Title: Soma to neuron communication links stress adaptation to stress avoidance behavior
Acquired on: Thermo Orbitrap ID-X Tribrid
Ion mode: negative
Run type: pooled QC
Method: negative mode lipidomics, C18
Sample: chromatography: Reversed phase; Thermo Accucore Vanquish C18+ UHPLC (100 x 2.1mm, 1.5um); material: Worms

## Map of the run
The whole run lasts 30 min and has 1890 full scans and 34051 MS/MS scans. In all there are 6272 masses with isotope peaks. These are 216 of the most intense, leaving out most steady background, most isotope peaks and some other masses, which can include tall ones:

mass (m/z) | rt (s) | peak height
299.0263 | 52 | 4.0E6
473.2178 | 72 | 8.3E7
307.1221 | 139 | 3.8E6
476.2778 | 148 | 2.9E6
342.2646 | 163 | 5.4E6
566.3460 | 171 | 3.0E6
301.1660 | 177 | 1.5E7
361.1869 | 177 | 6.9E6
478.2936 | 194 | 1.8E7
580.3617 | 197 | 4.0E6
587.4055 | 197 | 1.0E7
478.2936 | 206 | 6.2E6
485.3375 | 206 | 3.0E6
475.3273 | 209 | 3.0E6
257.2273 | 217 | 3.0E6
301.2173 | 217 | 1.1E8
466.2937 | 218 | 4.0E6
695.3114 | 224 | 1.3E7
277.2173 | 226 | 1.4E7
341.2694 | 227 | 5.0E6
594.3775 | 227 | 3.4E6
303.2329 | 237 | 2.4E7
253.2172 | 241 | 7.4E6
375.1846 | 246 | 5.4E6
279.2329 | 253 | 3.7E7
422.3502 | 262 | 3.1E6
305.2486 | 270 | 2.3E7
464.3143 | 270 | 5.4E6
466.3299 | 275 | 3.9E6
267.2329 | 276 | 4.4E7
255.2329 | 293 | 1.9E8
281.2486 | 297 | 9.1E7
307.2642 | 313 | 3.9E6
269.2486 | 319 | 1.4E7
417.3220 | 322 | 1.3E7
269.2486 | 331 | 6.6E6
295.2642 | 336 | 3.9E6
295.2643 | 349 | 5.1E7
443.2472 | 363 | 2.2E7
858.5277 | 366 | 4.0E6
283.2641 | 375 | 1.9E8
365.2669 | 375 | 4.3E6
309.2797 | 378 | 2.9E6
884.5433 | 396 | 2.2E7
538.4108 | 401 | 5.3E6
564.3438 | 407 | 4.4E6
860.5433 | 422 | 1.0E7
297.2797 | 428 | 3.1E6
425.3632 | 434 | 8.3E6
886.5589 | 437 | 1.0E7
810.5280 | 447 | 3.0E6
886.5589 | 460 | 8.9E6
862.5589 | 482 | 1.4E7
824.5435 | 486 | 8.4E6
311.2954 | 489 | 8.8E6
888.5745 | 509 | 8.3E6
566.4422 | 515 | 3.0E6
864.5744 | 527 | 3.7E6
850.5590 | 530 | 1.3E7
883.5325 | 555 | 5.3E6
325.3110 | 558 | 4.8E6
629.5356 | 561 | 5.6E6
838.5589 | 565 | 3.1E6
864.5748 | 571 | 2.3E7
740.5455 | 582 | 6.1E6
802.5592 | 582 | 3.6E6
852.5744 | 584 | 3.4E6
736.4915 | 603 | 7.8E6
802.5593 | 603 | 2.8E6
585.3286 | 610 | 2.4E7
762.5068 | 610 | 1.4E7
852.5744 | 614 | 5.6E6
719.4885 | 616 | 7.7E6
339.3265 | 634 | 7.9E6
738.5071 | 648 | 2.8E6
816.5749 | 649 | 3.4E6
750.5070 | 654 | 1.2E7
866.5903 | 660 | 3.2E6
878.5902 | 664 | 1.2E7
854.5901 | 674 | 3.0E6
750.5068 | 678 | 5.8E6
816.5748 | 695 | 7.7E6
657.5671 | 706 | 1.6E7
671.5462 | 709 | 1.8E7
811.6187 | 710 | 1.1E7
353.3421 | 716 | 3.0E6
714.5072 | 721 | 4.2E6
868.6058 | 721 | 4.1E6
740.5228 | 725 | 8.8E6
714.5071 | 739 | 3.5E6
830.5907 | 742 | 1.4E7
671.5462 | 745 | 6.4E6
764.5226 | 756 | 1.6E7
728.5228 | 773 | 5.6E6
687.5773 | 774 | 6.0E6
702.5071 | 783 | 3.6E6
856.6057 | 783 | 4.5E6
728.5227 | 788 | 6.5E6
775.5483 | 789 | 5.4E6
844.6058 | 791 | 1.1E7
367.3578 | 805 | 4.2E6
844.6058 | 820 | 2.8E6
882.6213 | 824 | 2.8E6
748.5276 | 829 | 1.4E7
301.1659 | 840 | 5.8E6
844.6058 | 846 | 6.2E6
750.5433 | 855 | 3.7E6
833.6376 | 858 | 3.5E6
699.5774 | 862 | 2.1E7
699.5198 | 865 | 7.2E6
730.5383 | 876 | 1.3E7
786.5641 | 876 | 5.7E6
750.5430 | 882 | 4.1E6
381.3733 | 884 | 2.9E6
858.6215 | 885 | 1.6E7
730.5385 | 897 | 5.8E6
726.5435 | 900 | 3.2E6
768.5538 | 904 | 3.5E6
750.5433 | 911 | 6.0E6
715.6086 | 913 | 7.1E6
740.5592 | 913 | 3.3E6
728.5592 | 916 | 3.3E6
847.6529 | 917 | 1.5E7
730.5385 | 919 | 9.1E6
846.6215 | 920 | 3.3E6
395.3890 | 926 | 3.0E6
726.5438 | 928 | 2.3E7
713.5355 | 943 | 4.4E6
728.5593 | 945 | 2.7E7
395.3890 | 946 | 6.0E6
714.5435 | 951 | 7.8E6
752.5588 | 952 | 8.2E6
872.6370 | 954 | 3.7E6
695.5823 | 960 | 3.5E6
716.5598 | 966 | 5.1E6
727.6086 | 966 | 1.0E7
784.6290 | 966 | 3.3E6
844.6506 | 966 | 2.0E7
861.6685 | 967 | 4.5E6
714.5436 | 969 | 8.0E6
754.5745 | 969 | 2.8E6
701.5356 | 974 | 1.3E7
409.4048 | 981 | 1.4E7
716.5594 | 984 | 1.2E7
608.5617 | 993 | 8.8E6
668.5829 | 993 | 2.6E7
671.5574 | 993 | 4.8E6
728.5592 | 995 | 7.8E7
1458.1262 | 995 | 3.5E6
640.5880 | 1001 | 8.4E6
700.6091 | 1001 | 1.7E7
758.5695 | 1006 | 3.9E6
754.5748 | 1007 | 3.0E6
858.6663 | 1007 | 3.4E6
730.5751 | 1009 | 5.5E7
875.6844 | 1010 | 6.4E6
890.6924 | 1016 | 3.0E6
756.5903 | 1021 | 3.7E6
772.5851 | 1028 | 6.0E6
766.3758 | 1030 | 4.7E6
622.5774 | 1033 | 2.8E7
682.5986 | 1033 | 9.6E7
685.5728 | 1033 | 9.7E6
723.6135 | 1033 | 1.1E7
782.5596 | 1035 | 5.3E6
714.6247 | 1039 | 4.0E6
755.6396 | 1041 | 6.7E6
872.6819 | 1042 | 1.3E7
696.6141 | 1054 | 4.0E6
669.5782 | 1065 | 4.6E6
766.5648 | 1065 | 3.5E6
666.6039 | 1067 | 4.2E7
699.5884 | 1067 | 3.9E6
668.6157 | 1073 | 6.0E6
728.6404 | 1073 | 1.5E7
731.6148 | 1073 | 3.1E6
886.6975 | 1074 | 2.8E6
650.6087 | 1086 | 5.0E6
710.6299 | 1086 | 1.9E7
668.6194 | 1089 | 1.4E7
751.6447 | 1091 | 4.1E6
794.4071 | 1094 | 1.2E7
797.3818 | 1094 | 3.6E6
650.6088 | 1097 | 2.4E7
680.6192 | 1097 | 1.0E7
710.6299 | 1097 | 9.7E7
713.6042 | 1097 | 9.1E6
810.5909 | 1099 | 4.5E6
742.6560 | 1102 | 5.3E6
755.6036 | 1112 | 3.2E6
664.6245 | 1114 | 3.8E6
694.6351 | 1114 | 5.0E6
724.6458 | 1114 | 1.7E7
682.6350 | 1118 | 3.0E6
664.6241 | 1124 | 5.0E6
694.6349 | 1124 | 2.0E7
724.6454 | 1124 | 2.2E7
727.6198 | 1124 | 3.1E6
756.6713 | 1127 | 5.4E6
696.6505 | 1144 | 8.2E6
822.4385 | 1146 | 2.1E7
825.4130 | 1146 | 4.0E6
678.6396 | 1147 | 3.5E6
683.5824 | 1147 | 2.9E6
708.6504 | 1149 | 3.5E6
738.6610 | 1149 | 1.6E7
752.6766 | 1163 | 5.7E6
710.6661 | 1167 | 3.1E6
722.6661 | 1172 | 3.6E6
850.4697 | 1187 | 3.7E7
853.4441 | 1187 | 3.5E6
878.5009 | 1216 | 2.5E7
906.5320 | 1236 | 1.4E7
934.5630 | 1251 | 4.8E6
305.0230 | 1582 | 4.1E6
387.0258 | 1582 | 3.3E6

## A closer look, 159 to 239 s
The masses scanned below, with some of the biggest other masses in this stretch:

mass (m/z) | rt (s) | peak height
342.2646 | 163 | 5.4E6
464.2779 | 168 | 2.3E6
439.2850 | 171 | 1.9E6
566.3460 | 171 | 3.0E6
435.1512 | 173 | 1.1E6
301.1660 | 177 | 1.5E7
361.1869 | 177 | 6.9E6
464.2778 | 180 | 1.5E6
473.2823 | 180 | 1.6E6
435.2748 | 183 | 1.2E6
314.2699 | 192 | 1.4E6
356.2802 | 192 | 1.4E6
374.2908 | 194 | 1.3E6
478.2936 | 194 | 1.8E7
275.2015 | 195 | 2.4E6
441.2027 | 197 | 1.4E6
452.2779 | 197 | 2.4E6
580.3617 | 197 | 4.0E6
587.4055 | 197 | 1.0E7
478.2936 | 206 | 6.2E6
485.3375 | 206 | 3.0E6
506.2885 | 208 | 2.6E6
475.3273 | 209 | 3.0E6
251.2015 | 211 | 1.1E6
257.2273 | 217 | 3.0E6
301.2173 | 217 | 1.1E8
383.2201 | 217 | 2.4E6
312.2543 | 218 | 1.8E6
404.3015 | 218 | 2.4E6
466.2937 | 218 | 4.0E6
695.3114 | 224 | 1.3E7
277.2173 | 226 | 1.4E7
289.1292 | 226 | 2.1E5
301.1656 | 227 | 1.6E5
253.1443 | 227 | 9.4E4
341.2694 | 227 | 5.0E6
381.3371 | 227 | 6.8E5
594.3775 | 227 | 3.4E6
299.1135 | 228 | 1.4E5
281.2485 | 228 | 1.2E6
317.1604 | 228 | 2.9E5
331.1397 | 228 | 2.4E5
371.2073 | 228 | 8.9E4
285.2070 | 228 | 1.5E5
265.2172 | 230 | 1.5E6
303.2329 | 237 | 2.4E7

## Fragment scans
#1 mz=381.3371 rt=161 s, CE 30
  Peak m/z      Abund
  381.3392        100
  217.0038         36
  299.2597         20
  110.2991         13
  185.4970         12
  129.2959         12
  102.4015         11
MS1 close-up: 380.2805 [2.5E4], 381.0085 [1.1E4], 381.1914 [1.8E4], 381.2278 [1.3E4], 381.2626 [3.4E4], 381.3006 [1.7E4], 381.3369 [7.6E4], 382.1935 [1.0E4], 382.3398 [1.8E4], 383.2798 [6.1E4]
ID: Tentative composition C24H45O3-. The spectrum may be mixed.

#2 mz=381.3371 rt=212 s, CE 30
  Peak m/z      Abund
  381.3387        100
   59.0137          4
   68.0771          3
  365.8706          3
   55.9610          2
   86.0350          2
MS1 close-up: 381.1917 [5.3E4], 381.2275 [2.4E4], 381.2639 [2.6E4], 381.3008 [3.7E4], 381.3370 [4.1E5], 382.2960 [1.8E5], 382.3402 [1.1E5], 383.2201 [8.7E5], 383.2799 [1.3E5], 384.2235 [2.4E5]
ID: Tentative composition C24H45O3-. A better scan would help confirm this.

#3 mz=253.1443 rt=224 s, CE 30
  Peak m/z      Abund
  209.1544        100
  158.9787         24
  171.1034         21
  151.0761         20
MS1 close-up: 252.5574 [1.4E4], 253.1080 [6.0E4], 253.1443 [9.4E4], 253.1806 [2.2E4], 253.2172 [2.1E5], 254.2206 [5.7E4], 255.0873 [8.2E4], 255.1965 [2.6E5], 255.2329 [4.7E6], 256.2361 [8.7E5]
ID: Ion formula C14H21O4-; adduct and structure open. (p = 0.98).
Candidates for C14H22O4 [M-H]-, with the chance of each: C=C1C(=O)OC(CCCCCCCC)C1C(=O)O, p=0.09; other, p=0.91
Annotated peaks: 209.1544: C13H21O2- (loss of CO2); 171.1034: C9H15O3- (loss of C5H6O); 151.0761: C9H11O2- (loss of C5H10O2)

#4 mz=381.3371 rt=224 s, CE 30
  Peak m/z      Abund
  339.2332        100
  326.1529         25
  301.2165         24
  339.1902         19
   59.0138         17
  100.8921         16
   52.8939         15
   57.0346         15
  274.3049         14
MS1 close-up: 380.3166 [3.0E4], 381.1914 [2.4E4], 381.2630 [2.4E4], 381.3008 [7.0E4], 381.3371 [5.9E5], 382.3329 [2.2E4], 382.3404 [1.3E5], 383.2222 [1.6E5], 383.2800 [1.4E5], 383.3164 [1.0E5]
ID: Tentative composition C24H45O3-. A better scan would help confirm this. Some main peaks are unassigned, so the spectrum may be mixed.

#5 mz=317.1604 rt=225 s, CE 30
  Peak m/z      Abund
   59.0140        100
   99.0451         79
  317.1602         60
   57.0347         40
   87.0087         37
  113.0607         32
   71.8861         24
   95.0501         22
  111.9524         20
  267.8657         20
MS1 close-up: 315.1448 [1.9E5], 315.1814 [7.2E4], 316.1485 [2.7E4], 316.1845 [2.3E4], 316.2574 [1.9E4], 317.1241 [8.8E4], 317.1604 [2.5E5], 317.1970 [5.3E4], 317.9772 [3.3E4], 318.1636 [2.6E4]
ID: Ion formula C15H25O7-; adduct and structure open. (p = 0.92).
Annotated peaks: 317.1602: C15H25O7- precursor; 113.0607: C6H9O2-; 99.0451: C5H7O2-; 95.0501: C6H7O-; 87.0087: C3H3O3-; 59.0140: C2H3O2-; 57.0347: C3H5O-

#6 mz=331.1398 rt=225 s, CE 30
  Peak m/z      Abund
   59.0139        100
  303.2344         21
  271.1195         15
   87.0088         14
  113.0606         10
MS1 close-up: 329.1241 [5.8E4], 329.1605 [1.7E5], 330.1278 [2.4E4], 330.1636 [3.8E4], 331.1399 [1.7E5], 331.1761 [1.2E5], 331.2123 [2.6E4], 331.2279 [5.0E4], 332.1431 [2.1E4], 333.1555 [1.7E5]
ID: Ion formula C15H23O8-; adduct and structure open. (p = 0.99).
Annotated peaks: 271.1195: C13H19O6- (loss of C2H4O2); 113.0606: C6H9O2-; 87.0088: C3H3O3-; 59.0139: C2H3O2-

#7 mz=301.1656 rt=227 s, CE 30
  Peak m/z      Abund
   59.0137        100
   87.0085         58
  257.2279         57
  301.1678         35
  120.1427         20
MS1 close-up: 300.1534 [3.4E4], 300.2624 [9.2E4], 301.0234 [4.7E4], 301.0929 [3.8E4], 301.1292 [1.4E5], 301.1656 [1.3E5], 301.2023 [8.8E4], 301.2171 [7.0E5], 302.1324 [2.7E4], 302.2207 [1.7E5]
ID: Ion formula C15H25O6-; adduct and structure open. (p = 0.93).
Annotated peaks: 301.1678: C15H25O6- precursor; 87.0085: C3H3O3-; 59.0137: C2H3O2-

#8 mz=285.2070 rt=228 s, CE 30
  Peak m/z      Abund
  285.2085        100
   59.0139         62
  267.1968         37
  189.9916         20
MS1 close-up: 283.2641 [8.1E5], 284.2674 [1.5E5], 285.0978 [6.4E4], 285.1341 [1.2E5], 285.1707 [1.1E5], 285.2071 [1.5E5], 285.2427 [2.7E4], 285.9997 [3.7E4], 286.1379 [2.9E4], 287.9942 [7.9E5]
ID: Likely formula C16H30O4 ([M-H]-, ion C16H29O4-). (p = 0.76) The spectrum may be mixed.
Annotated peaks: 285.2085: C16H29O4- precursor; 267.1968: C16H27O3- (loss of H2O); 59.0139: C2H3O2-

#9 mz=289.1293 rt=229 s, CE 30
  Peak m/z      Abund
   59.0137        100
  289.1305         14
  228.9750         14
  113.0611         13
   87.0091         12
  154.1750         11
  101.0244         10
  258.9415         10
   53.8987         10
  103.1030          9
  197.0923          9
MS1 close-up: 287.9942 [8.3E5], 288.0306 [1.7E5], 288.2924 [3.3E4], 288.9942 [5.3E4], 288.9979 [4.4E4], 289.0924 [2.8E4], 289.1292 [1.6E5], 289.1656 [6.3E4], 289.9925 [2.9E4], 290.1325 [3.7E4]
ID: Tentative composition C13H21O7-. (p = 0.80) The spectrum may be mixed.
Annotated peaks: 289.1305: C13H21O7- precursor; 113.0611: C6H9O2- (loss of C7H12O5); 101.0244: C4H5O3- (loss of C9H16O4); 87.0091: C3H3O3-; 59.0137: C2H3O2-

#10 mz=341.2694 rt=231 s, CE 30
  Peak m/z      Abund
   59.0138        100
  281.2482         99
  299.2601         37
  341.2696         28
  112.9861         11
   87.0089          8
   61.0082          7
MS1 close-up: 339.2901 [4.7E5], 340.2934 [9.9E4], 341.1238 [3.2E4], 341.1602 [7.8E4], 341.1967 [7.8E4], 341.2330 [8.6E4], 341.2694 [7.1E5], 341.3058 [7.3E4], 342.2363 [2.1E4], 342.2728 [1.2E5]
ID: Ion formula C20H37O4-; adduct and structure open. (p = 1.00). Class: Fatty Acyls.
Annotated peaks: 341.2696: C20H37O4- precursor; 281.2482: C18H33O2- (loss of C2H4O2); 87.0089: C3H3O3-; 59.0138: C2H3O2-

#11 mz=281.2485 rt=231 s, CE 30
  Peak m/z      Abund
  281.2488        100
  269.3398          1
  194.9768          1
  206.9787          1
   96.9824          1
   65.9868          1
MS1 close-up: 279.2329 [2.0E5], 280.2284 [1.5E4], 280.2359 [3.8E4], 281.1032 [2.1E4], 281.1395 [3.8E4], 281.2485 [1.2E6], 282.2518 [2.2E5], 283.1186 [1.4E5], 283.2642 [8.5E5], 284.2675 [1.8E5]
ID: Tentative composition C18H33O2-. A better scan would help confirm this.

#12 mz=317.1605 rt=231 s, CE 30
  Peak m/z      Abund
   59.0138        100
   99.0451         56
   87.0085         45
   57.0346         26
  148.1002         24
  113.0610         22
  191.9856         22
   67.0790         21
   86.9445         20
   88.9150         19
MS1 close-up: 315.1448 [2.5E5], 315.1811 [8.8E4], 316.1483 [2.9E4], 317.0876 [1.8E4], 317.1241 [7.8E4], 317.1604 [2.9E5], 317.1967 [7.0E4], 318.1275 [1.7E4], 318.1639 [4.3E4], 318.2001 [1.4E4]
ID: Ion formula C15H25O7-; adduct and structure open. (p = 0.92).
Annotated peaks: 113.0610: C6H9O2-; 99.0451: C5H7O2-; 87.0085: C3H3O3-; 59.0138: C2H3O2-; 57.0346: C3H5O-

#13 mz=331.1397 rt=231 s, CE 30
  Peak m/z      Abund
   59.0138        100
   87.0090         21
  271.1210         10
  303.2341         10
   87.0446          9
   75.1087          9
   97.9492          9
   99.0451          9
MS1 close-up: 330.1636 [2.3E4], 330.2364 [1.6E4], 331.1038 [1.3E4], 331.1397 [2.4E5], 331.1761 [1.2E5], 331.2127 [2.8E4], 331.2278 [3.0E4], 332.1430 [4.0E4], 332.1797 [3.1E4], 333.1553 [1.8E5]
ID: Ion formula C15H23O8-; adduct and structure open. (p = 0.99).
Annotated peaks: 99.0451: C5H7O2-; 87.0446: C4H7O2-; 87.0090: C3H3O3-; 59.0138: C2H3O2-

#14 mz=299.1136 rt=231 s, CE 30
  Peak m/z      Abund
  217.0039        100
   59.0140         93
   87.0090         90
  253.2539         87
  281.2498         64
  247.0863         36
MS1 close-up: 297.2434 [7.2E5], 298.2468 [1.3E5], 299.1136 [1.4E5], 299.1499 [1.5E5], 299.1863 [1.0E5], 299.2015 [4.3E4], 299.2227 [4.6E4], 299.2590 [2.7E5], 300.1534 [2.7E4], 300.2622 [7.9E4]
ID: Tentative composition C14H19O7-. A better scan would help confirm this. The spectrum may be mixed.

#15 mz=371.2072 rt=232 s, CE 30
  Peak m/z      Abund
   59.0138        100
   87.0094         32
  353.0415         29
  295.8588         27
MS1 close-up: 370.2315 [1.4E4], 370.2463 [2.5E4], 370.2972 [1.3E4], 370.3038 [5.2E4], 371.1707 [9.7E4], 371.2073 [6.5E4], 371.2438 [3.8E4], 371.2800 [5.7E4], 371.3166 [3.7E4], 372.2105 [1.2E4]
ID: Ion formula C19H31O7-; adduct and structure open. (p = 0.95).
Annotated peaks: 87.0094: C3H3O3-; 59.0138: C2H3O2-

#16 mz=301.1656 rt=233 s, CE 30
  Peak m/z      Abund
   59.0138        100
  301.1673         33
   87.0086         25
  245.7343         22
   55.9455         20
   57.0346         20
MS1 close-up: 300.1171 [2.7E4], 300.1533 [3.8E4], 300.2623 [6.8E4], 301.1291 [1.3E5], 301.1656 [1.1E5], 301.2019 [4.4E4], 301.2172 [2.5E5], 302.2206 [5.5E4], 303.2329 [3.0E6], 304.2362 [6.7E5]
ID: Ion formula C15H25O6-; adduct and structure open. (p = 0.92).
Annotated peaks: 301.1673: C15H25O6- precursor; 87.0086: C3H3O3-; 59.0138: C2H3O2-; 57.0346: C3H5O-

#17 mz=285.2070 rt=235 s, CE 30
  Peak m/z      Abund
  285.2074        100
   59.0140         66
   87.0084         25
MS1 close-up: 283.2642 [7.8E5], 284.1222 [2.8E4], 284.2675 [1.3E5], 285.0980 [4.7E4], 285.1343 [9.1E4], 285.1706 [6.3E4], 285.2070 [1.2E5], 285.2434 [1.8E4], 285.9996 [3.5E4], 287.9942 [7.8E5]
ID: Ion formula C16H29O4-; adduct and structure open. (p = 0.99).
Annotated peaks: 285.2074: C16H29O4- precursor; 87.0084: C3H3O3- (loss of C13H26O); 59.0140: C2H3O2-

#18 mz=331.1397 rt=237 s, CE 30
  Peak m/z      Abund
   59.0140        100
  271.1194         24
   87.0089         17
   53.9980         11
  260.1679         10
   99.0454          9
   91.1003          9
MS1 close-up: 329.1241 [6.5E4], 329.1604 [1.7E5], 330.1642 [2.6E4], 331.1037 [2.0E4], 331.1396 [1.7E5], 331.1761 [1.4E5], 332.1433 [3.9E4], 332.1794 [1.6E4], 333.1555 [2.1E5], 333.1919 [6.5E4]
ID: Ion formula C15H23O8-; adduct and structure open. (p = 0.99).
Annotated peaks: 271.1194: C13H19O6- (loss of C2H4O2); 99.0454: C5H7O2-; 87.0089: C3H3O3-; 59.0140: C2H3O2-

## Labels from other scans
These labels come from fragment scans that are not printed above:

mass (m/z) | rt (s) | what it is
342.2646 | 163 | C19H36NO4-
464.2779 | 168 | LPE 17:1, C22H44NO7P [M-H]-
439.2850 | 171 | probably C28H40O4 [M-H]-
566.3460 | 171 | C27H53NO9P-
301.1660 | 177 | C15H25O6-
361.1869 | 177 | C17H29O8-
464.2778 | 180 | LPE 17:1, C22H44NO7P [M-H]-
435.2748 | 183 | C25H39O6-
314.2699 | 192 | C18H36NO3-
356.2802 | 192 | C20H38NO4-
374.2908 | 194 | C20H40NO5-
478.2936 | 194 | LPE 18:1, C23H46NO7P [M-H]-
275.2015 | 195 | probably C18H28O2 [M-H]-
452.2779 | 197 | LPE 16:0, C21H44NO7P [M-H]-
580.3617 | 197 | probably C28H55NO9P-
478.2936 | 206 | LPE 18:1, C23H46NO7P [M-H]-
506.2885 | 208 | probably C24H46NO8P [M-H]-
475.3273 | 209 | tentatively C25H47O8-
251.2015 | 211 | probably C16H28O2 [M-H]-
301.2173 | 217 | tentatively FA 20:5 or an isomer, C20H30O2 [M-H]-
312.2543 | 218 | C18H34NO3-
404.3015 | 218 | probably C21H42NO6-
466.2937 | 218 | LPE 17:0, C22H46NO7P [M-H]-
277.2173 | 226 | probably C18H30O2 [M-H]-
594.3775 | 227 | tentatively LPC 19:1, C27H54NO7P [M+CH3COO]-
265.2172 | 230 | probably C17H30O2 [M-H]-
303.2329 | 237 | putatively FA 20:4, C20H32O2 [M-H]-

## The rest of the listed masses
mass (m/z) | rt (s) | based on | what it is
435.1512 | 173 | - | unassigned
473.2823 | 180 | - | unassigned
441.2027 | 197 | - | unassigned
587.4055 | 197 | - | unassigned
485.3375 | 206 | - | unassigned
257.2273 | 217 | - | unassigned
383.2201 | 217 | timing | probably [M-H+CH3COONa]- of the molecule that gives 301.2173 (tentatively FA 20:5 or an isomer)
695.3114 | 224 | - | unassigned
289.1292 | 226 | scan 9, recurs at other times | tentatively C13H21O7- (the spectrum may be mixed) (perhaps background, or a peak's tail)
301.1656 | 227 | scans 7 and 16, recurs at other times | C15H25O6- (perhaps background, or a peak's tail)
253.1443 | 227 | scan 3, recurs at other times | C14H21O4- (perhaps background, or a peak's tail)
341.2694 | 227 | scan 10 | C20H37O4-
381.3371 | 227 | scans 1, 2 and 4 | tentatively C24H45O3- (the spectrum may be mixed)
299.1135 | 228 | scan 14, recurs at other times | tentatively C14H19O7- (the spectrum may be mixed) (perhaps background, or a peak's tail)
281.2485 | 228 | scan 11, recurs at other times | tentatively C18H33O2- (perhaps background, or a peak's tail)
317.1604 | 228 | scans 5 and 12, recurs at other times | C15H25O7- (perhaps background, or a peak's tail)
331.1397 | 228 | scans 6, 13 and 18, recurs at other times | C15H23O8- (perhaps background, or a peak's tail)
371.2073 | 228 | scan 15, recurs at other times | C19H31O7- (perhaps background, or a peak's tail)
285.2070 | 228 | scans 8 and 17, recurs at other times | probably C16H30O4 [M-H]- (the spectrum may be mixed) (perhaps background, or a peak's tail)

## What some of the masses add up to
- At 217 s, 2 masses probably come from one molecule, tentatively FA 20:5 or an isomer (C20H30O2): 301.2173 [M-H]- and 383.2201 [M-H+CH3COONa]-.